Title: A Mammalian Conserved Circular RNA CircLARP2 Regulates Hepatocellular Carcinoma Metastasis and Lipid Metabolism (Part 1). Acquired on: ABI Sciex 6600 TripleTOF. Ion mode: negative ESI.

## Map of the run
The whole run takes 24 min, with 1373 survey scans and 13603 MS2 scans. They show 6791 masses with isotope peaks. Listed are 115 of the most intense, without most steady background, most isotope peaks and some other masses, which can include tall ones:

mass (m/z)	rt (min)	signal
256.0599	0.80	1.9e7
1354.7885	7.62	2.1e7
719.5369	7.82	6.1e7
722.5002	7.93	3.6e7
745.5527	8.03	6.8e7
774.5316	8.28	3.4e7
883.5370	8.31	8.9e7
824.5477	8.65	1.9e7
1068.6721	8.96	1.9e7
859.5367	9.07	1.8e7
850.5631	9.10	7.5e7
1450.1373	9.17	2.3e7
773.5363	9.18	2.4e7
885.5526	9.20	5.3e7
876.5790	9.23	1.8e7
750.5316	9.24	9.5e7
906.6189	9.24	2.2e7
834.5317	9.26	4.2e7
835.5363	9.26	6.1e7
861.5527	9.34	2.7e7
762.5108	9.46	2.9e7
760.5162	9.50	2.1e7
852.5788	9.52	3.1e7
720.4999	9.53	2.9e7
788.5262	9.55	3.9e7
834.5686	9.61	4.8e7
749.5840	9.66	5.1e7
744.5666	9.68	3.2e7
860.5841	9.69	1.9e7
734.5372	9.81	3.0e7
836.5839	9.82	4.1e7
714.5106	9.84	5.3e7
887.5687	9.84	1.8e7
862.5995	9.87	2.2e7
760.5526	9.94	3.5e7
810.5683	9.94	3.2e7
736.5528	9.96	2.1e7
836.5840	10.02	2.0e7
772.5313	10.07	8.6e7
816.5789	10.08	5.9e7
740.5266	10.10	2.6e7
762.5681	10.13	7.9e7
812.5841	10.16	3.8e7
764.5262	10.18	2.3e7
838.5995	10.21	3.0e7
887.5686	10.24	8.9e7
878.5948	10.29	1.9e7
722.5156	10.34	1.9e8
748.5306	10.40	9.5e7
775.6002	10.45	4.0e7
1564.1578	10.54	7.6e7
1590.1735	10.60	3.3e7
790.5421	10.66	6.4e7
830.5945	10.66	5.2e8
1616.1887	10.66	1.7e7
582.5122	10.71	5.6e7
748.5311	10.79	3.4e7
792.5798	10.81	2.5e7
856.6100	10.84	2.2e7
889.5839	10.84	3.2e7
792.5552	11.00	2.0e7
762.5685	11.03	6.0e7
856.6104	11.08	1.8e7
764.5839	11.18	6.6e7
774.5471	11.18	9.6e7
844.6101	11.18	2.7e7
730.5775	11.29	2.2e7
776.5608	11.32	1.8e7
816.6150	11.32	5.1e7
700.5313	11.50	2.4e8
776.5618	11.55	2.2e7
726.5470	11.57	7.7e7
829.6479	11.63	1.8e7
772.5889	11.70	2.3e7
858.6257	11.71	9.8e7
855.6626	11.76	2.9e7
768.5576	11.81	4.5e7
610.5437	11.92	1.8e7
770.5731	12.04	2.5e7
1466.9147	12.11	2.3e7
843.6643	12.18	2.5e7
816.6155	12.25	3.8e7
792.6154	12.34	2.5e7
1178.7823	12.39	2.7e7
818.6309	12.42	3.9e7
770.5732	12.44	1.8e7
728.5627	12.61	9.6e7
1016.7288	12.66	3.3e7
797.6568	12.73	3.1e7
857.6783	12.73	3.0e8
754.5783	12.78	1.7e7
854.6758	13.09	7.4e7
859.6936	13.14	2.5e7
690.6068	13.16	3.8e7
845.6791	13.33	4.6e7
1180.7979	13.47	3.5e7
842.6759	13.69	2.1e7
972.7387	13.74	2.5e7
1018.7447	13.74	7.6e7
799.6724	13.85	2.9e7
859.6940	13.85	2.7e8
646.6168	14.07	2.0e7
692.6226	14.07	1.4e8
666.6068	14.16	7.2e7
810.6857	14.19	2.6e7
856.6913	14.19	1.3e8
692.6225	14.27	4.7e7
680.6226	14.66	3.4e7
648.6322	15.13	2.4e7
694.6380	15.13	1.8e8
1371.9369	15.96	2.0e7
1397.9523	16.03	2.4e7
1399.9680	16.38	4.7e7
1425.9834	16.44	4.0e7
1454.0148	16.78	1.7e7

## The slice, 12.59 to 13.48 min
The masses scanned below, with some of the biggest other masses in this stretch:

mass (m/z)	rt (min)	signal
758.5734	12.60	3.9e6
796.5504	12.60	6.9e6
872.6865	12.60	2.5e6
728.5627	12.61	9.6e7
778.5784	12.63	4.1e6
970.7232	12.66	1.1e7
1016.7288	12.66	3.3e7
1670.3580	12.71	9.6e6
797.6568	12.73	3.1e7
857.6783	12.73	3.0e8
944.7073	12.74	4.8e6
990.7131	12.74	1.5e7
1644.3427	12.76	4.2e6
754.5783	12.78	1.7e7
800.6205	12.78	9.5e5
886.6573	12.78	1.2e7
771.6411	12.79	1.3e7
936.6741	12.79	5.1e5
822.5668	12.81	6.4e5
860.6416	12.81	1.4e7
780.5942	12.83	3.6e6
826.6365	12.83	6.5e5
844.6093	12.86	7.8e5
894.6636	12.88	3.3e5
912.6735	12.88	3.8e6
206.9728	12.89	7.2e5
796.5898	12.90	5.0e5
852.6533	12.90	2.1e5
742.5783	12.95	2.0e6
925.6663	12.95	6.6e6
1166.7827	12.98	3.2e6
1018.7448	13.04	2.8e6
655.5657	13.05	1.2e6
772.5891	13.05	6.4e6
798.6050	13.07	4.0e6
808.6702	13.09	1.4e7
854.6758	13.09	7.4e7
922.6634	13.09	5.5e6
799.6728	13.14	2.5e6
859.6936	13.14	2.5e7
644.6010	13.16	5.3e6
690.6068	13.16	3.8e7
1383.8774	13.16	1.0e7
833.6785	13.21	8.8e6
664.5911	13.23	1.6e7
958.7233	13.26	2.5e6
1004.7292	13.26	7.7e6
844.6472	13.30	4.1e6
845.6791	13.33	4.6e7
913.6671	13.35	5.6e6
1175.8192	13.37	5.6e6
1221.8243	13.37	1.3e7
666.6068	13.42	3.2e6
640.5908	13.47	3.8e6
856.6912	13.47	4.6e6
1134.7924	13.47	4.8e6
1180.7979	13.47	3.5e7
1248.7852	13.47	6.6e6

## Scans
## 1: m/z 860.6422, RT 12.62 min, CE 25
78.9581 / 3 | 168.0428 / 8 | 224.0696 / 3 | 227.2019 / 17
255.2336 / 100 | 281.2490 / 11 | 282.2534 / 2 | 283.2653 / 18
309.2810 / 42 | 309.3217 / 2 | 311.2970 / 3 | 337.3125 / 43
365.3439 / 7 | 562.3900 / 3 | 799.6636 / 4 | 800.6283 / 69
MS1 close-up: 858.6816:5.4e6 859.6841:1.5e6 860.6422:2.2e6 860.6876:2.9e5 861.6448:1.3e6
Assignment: Composition C47H91NO10P-; not identified further. (p = 0.97). Class: Glycerophospholipids.
Peaks: 365.3439: C24H45O2-; 337.3125: C22H41O2-; 309.2810: C20H37O2-; 283.2653: C18H35O2-; 281.2490: C18H33O2-; 255.2336: C16H31O2-; 227.2019: C14H27O2-; 168.0428: C4H11NO4P-

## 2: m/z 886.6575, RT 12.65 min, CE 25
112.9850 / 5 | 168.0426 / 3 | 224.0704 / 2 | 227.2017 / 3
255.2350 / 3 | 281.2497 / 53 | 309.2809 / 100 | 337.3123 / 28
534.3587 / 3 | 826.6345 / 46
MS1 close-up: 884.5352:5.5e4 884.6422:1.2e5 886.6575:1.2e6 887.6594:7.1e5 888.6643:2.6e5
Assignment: [M+HCOO]- of PC 20:1_20:1, C48H92NO8P (rule-based lipid annotation). Double-bond positions are not determined.
Peaks: 826.6345: C47H89NO8P- (loss of C2H4O2); 337.3123: C22H41O2-; 309.2809: C20H37O2-; 281.2497: C18H33O2-

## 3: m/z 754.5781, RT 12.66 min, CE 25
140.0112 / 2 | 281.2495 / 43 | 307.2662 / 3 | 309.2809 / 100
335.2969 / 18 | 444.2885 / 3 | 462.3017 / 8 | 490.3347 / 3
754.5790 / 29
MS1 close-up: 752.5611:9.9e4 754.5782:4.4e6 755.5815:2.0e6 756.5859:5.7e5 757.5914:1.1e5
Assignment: Composition C43H81NO7P-; not identified further. (p = 0.99). Class: Glycerophospholipids.
Peaks: 754.5790: C43H81NO7P- precursor; 462.3017: C23H45NO6P-; 335.2969: C22H39O2-; 309.2809: C20H37O2-; 281.2495: C18H33O2-

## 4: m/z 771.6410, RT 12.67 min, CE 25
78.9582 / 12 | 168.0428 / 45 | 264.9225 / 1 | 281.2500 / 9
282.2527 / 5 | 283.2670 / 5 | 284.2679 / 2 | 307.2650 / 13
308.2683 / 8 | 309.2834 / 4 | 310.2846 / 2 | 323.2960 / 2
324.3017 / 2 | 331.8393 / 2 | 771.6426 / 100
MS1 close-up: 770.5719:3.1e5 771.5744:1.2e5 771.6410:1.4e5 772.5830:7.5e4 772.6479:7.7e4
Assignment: C44H88N2O6P-; most likely C44H89N2O6P as [M-H]-. No structure assigned. (p = 0.78). Class: Sphingolipids.
Peaks: 771.6426: C44H88N2O6P- precursor; 323.2960: C21H39O2-; 307.2650: C20H35O2-; 281.2500: C18H33O2-; 168.0428: C4H11NO4P-

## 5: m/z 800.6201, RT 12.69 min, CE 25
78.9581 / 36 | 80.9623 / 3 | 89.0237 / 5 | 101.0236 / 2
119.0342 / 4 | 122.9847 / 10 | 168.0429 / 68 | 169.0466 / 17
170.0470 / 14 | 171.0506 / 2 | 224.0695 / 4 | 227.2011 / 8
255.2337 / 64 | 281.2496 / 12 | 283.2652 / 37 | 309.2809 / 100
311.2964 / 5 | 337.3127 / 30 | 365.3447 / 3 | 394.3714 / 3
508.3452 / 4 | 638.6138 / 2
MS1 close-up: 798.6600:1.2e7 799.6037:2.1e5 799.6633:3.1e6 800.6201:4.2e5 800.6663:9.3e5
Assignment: [M-H]- of PE 40:1, C45H88NO8P. (p = 0.94).
Peaks: 337.3127: C22H41O2-; 311.2964: C20H39O2-; 309.2809: C20H37O2-; 283.2652: C18H35O2-; 281.2496: C18H33O2-; 255.2337: C16H31O2-; 168.0429: C4H11NO4P-; 122.9847: C2H4O4P-; 89.0237: C3H5O3-

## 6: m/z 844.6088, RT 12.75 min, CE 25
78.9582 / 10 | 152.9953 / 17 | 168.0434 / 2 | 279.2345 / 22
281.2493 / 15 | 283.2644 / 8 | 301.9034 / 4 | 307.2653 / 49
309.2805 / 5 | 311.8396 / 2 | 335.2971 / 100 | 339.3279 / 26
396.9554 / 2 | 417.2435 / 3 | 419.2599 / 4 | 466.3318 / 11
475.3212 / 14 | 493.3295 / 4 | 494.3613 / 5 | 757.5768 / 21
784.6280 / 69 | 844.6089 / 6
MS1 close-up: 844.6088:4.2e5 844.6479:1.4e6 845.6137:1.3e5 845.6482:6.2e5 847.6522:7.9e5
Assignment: C46H87NO10P-; most likely C46H88NO10P as [M-H]-. No structure assigned. (p = 0.96). Class: Glycerophospholipids.
Peaks: 844.6089: C46H87NO10P- precursor; 757.5768: C43H82O8P- (loss of C3H5NO2); 475.3212: C25H48O6P-; 466.3318: C23H49NO6P-; 339.3279: C22H43O2-; 335.2971: C22H39O2-; 309.2805: C20H37O2-; 307.2653: C20H35O2-; 283.2644: C18H35O2-; 281.2493: C18H33O2-; 279.2345: C18H31O2-; 152.9953: C3H6O5P-

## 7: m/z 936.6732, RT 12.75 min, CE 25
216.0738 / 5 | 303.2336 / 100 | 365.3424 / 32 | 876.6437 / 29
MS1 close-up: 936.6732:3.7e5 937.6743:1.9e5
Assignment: [M+HCOO]- of PC 44:5, C52H94NO8P. (p = 1.00).
Peaks: 303.2336: C20H31O2-

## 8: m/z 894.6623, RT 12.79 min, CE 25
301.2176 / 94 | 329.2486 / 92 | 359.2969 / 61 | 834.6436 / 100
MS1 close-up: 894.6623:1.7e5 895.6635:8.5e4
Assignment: Ion formula probably C51H93NO9P-. (p = 0.86). Class: Glycerophospholipids. A better scan would help confirm this.
Peaks: 359.2969: C24H39O2-; 329.2486: C22H33O2-; 301.2176: C20H29O2-

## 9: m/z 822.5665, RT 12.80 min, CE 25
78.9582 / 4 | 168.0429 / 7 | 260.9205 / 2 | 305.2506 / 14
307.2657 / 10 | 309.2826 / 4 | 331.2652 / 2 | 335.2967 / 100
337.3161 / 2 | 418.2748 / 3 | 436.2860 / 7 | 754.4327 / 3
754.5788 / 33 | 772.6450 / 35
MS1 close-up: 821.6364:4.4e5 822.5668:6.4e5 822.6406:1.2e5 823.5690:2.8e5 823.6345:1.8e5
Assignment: Ion formula probably C44H82NNaO9P-. Another ion of the same compound would help confirm this. (p = 0.52).
Peaks: 754.5788: C43H81NO7P- (loss of CHNaO2); 436.2860: C28H38NO3-; 335.2967: C22H39O2-; 307.2657: C20H35O2-

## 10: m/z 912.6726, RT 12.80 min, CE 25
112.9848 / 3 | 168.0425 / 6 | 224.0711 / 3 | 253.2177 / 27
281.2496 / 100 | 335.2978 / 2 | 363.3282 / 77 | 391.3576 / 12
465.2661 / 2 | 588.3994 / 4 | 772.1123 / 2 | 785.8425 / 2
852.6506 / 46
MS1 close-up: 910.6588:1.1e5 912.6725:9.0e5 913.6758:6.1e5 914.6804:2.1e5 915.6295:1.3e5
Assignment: Lipid: PC 18:1_24:2 (C50H94NO8P, [M+HCOO]-).
Peaks: 852.6506: C49H91NO8P- (loss of C2H4O2); 363.3282: C24H43O2-; 281.2496: C18H33O2-; 253.2177: C16H29O2-

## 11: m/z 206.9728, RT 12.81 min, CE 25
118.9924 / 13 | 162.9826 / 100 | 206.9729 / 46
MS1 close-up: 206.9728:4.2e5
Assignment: Likely inorganic or metal-containing ion. A better scan would help confirm this. (p = 0.78)

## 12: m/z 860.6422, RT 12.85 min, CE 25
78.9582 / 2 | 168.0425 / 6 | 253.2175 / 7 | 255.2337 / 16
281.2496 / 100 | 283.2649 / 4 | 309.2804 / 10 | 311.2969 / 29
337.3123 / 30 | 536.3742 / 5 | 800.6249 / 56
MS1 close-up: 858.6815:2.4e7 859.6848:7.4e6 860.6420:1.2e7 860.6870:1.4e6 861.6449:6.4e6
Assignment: C47H91NO10P-; most likely C46H90NO8P as [M+HCOO]-. No structure assigned. (p = 0.91).
Peaks: 536.3742: C27H55NO7P-; 337.3123: C22H41O2-; 311.2969: C20H39O2-; 309.2804: C20H37O2-; 283.2649: C18H35O2-; 281.2496: C18H33O2-; 255.2337: C16H31O2-; 253.2175: C16H29O2-

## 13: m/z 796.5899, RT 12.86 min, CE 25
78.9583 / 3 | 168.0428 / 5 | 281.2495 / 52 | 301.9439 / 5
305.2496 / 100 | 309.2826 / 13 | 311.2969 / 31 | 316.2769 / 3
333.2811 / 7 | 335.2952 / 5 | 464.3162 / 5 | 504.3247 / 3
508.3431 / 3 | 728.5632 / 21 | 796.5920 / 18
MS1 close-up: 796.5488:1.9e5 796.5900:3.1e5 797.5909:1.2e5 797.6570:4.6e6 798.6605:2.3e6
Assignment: C45H83NO8P-; most likely C45H84NO8P as [M-H]-. No structure assigned. (p = 0.97). Class: Glycerophospholipids.
Peaks: 796.5920: C45H83NO8P- precursor; 728.5632: C41H79NO7P- (loss of C4H4O); 464.3162: C23H47NO6P-; 333.2811: C22H37O2-; 311.2969: C20H39O2-; 305.2496: C20H33O2-; 281.2495: C18H33O2-; 168.0428: C4H11NO4P-

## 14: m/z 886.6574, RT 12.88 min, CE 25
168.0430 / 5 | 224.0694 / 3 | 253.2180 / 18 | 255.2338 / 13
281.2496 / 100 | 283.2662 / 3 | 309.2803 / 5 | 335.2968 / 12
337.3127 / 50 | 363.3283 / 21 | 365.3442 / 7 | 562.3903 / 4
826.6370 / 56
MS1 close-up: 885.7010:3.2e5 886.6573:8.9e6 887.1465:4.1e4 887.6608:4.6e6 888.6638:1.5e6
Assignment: The fragments point to phosphatidylcholine: PC 18:1_22:1, C48H92NO8P, [M+HCOO]-. Chain lengths come from the fragments; sn-positions and double-bond positions are open.
Peaks: 826.6370: C47H89NO8P- (loss of C2H4O2); 365.3442: C24H45O2-; 363.3283: C24H43O2-; 337.3127: C22H41O2-; 335.2968: C22H39O2-; 309.2803: C20H37O2-; 281.2496: C18H33O2-; 255.2338: C16H31O2-; 253.2180: C16H29O2-; 168.0430: C4H11NO4P-

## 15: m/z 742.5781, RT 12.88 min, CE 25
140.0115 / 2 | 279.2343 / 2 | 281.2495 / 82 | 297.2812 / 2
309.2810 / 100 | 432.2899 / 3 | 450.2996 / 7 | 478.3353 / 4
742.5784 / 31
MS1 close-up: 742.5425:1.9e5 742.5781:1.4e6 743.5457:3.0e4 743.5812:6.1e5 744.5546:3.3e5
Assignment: C42H81NO7P-; most likely C42H82NO7P as [M-H]-. No structure assigned. (p = 0.98). Class: Glycerophospholipids.
Peaks: 742.5784: C42H81NO7P- precursor; 450.2996: C22H45NO6P-; 309.2810: C20H37O2-; 281.2495: C18H33O2-

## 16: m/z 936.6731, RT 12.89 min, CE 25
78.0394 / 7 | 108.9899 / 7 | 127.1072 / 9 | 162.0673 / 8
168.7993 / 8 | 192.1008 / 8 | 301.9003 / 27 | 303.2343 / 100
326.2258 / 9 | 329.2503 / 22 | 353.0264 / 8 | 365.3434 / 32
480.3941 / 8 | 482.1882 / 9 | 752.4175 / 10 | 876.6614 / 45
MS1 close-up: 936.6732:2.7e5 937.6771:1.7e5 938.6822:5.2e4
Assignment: [M+HCOO]- of PC 44:5, C52H94NO8P. A better scan would help confirm this. (p = 0.93).
Peaks: 365.3434: C24H45O2-; 329.2503: C22H33O2-; 303.2343: C20H31O2-

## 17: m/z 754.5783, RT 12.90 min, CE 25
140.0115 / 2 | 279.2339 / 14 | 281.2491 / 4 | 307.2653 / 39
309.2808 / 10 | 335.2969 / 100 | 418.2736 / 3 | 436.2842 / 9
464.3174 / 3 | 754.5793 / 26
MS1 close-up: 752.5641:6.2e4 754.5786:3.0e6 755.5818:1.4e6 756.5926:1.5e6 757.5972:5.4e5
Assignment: Composition C43H81NO7P-; not identified further. (p = 0.98).
Peaks: 754.5793: C43H81NO7P- precursor; 436.2842: C21H43NO6P-; 335.2969: C22H39O2-; 309.2808: C20H37O2-; 307.2653: C20H35O2-; 281.2491: C18H33O2-; 279.2339: C18H31O2-

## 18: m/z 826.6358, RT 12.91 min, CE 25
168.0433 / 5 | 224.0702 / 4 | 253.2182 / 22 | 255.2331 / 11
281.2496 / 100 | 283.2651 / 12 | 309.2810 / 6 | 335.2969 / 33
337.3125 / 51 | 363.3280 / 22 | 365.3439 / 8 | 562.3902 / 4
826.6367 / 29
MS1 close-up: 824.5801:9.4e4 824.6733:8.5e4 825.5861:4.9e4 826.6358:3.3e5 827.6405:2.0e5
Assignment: This mass peaks at the same time as that of scan 2, which has this ion among its fragments, so it may be a piece formed before the scan. Without that clue: Composition C47H89NO8P-; not identified further. (p = 1.00). Class: Glycerophospholipids.
Peaks: 826.6367: C47H89NO8P- precursor; 365.3439: C24H45O2-; 363.3280: C24H43O2-; 337.3125: C22H41O2-; 335.2969: C22H39O2-; 309.2810: C20H37O2-; 283.2651: C18H35O2-; 281.2496: C18H33O2-; 255.2331: C16H31O2-; 253.2182: C16H29O2-; 224.0702: C7H15NO5P-; 168.0433: C4H11NO4P-

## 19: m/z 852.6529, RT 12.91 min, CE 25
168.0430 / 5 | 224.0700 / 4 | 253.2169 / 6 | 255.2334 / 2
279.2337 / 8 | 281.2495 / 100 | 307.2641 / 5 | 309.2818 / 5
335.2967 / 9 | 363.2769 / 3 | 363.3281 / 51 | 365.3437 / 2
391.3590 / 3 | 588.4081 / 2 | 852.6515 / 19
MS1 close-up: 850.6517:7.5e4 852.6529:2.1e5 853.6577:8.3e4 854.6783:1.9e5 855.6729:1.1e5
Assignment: Elutes with scan 10, whose fragments include this mass, so it may be a piece broken off in the ion source. From this scan alone: Ion formula probably C49H91NO8P-. Another ion of the same compound would help confirm this. (p = 0.77).
Peaks: 852.6515: C49H91NO8P- precursor; 363.3281: C24H43O2-; 335.2967: C22H39O2-; 309.2818: C20H37O2-; 281.2495: C18H33O2-; 279.2337: C18H31O2-; 224.0700: C7H15NO5P-; 168.0430: C4H11NO4P-

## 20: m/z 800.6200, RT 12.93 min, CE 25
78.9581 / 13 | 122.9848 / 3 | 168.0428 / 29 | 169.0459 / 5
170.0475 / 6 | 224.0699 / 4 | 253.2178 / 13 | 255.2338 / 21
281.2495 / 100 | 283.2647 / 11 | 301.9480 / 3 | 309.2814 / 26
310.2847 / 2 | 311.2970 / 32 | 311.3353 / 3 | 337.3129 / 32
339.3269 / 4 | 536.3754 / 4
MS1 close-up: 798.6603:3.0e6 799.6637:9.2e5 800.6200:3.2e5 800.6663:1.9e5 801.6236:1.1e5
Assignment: C45H87NO8P-; most likely C45H88NO8P as [M-H]-. No structure assigned. (p = 1.00). Class: Glycerophospholipids.
Peaks: 339.3269: C22H43O2-; 337.3129: C22H41O2-; 311.2970: C20H39O2-; 309.2814: C20H37O2-; 283.2647: C18H35O2-; 281.2495: C18H33O2-; 255.2338: C16H31O2-; 253.2178: C16H29O2-; 168.0428: C4H11NO4P-

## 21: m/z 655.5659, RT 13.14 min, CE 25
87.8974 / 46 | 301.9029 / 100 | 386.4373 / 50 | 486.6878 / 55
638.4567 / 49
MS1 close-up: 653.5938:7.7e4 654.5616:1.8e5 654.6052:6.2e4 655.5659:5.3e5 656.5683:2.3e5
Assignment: Likely inorganic or metal-containing ion. (p = 0.65)

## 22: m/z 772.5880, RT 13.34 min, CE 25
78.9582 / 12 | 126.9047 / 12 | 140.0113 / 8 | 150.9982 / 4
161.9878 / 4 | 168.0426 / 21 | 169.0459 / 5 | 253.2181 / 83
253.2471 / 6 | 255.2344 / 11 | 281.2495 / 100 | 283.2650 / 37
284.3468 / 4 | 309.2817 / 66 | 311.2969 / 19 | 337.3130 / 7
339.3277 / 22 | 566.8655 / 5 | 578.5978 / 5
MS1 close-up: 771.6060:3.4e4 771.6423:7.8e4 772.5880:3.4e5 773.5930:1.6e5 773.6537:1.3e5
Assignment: PE 38:1, C43H84NO8P, [M-H]-; phosphatidylethanolamine by its class-specific fragments. Sum composition; the individual chains are not resolved.
Peaks: 339.3277: C22H43O2-; 337.3130: C22H41O2-; 311.2969: C20H39O2-; 309.2817: C20H37O2-; 283.2650: C18H35O2-; 281.2495: C18H33O2-; 255.2344: C16H31O2-; 253.2181: C16H29O2-; 168.0426: C4H11NO4P-; 140.0113: C2H7NO4P-

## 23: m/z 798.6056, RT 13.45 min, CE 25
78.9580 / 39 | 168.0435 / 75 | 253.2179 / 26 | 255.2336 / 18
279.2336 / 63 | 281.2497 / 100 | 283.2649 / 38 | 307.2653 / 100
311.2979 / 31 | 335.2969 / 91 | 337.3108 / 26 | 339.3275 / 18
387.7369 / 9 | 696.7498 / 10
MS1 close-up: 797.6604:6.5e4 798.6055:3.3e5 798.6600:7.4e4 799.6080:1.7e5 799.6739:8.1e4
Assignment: C45H85NO8P-; most likely C45H86NO8P as [M-H]-. No structure assigned. (p = 0.96). Class: Glycerophospholipids.
Peaks: 339.3275: C22H43O2-; 335.2969: C22H39O2-; 307.2653: C20H35O2-; 283.2649: C18H35O2-; 281.2497: C18H33O2-; 279.2336: C18H31O2-; 255.2336: C16H31O2-; 253.2179: C16H29O2-; 168.0435: C4H11NO4P-

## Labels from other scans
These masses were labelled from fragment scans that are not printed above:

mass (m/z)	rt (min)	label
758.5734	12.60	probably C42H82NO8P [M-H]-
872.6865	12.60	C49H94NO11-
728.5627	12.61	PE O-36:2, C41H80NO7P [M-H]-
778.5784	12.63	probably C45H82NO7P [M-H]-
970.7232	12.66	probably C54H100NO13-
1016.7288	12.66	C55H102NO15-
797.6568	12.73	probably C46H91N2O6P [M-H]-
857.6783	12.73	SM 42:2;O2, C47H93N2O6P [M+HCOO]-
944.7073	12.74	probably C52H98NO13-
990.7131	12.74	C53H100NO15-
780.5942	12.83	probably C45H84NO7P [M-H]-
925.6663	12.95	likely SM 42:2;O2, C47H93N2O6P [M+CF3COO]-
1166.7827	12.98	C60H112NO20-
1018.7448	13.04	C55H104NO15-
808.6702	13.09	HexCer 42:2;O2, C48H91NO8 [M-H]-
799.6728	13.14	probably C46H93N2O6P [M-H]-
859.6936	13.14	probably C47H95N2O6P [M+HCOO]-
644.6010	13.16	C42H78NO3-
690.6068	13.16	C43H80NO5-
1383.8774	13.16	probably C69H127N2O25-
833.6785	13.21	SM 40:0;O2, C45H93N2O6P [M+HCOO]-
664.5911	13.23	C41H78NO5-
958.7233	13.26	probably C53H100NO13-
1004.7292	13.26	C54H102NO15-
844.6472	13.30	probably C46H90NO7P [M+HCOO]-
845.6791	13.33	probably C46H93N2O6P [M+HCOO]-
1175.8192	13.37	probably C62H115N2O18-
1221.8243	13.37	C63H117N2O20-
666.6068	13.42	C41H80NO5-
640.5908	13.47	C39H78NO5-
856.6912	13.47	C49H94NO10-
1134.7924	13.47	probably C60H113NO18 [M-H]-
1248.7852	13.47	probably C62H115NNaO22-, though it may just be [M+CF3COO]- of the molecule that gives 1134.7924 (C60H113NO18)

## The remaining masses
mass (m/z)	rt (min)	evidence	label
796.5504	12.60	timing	probably [M-H+HCOONa]- of the molecule that gives 728.5627 (PE O-36:2)
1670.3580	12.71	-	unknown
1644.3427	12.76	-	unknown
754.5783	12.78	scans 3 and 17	C43H81NO7P-
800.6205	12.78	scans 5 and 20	PE 40:1, C45H88NO8P [M-H]-
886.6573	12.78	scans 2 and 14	PC 20:1_20:1, C48H92NO8P [M+HCOO]-
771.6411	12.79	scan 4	probably C44H89N2O6P [M-H]-
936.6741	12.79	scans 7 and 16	PC 44:5, C52H94NO8P [M+HCOO]-
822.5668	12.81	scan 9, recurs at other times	tentatively C44H82NNaO9P- (perhaps background, or a peak's tail)
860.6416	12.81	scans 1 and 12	probably C46H90NO8P [M+HCOO]-
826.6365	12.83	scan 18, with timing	C47H89NO8P-, probably an in-source fragment of the molecule that gives 886.6573 (PC 20:1_20:1)
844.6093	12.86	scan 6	probably C46H88NO10P [M-H]-
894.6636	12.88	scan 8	tentatively C51H93NO9P-
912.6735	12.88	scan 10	PC 18:1_24:2, C50H94NO8P [M+HCOO]-
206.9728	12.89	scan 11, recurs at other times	probably an inorganic or metal-containing ion (perhaps background, or a peak's tail)
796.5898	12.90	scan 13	probably C45H84NO8P [M-H]-
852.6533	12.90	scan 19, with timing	C49H91NO8P-, probably an in-source fragment of the molecule that gives 912.6735 (PC 18:1_24:2)
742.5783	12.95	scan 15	probably C42H82NO7P [M-H]-
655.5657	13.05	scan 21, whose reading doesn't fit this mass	unknown
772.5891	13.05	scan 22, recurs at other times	PE 38:1, C43H84NO8P [M-H]- (perhaps background, or a peak's tail)
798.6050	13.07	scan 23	probably C45H86NO8P [M-H]-
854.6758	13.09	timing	probably [M+HCOO]- of the molecule that gives 808.6702 (HexCer 42:2;O2)
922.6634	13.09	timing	probably [M+CF3COO]- of the molecule that gives 808.6702 (HexCer 42:2;O2)
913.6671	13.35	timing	probably [M+HCOO+HCOONa]- of the molecule that gives 845.6791 (C46H93N2O6P)
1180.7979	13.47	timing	probably [M+HCOO]- of the molecule that gives 1134.7924 (C60H113NO18)

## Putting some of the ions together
- At 12.61 min, 2 masses probably come from one molecule, PE O-36:2 (C41H80NO7P): 728.5627 [M-H]- and 796.5504 [M-H+HCOONa]-.
- At 12.78 min, 2 masses probably come from one molecule, PC 20:1_20:1 (C48H92NO8P): 886.6573 [M+HCOO]- and 826.6365 fragment.
- At 12.88 min, 2 masses probably come from one molecule, PC 18:1_24:2 (C50H94NO8P): 912.6735 [M+HCOO]- and 852.6533 fragment.
- At 13.09 min, 3 masses probably come from one molecule, HexCer 42:2;O2 (C48H91NO8): 808.6702 [M-H]-, 854.6758 [M+HCOO]- and 922.6634 [M+CF3COO]-.
- At 13.33 min, 2 masses probably come from one molecule, C46H93N2O6P: 845.6791 [M+HCOO]- and 913.6671 [M+HCOO+HCOONa]-.
- At 13.47 min, 2 masses probably come from one molecule, C60H113NO18: 1134.7924 [M-H]- and 1180.7979 [M+HCOO]-.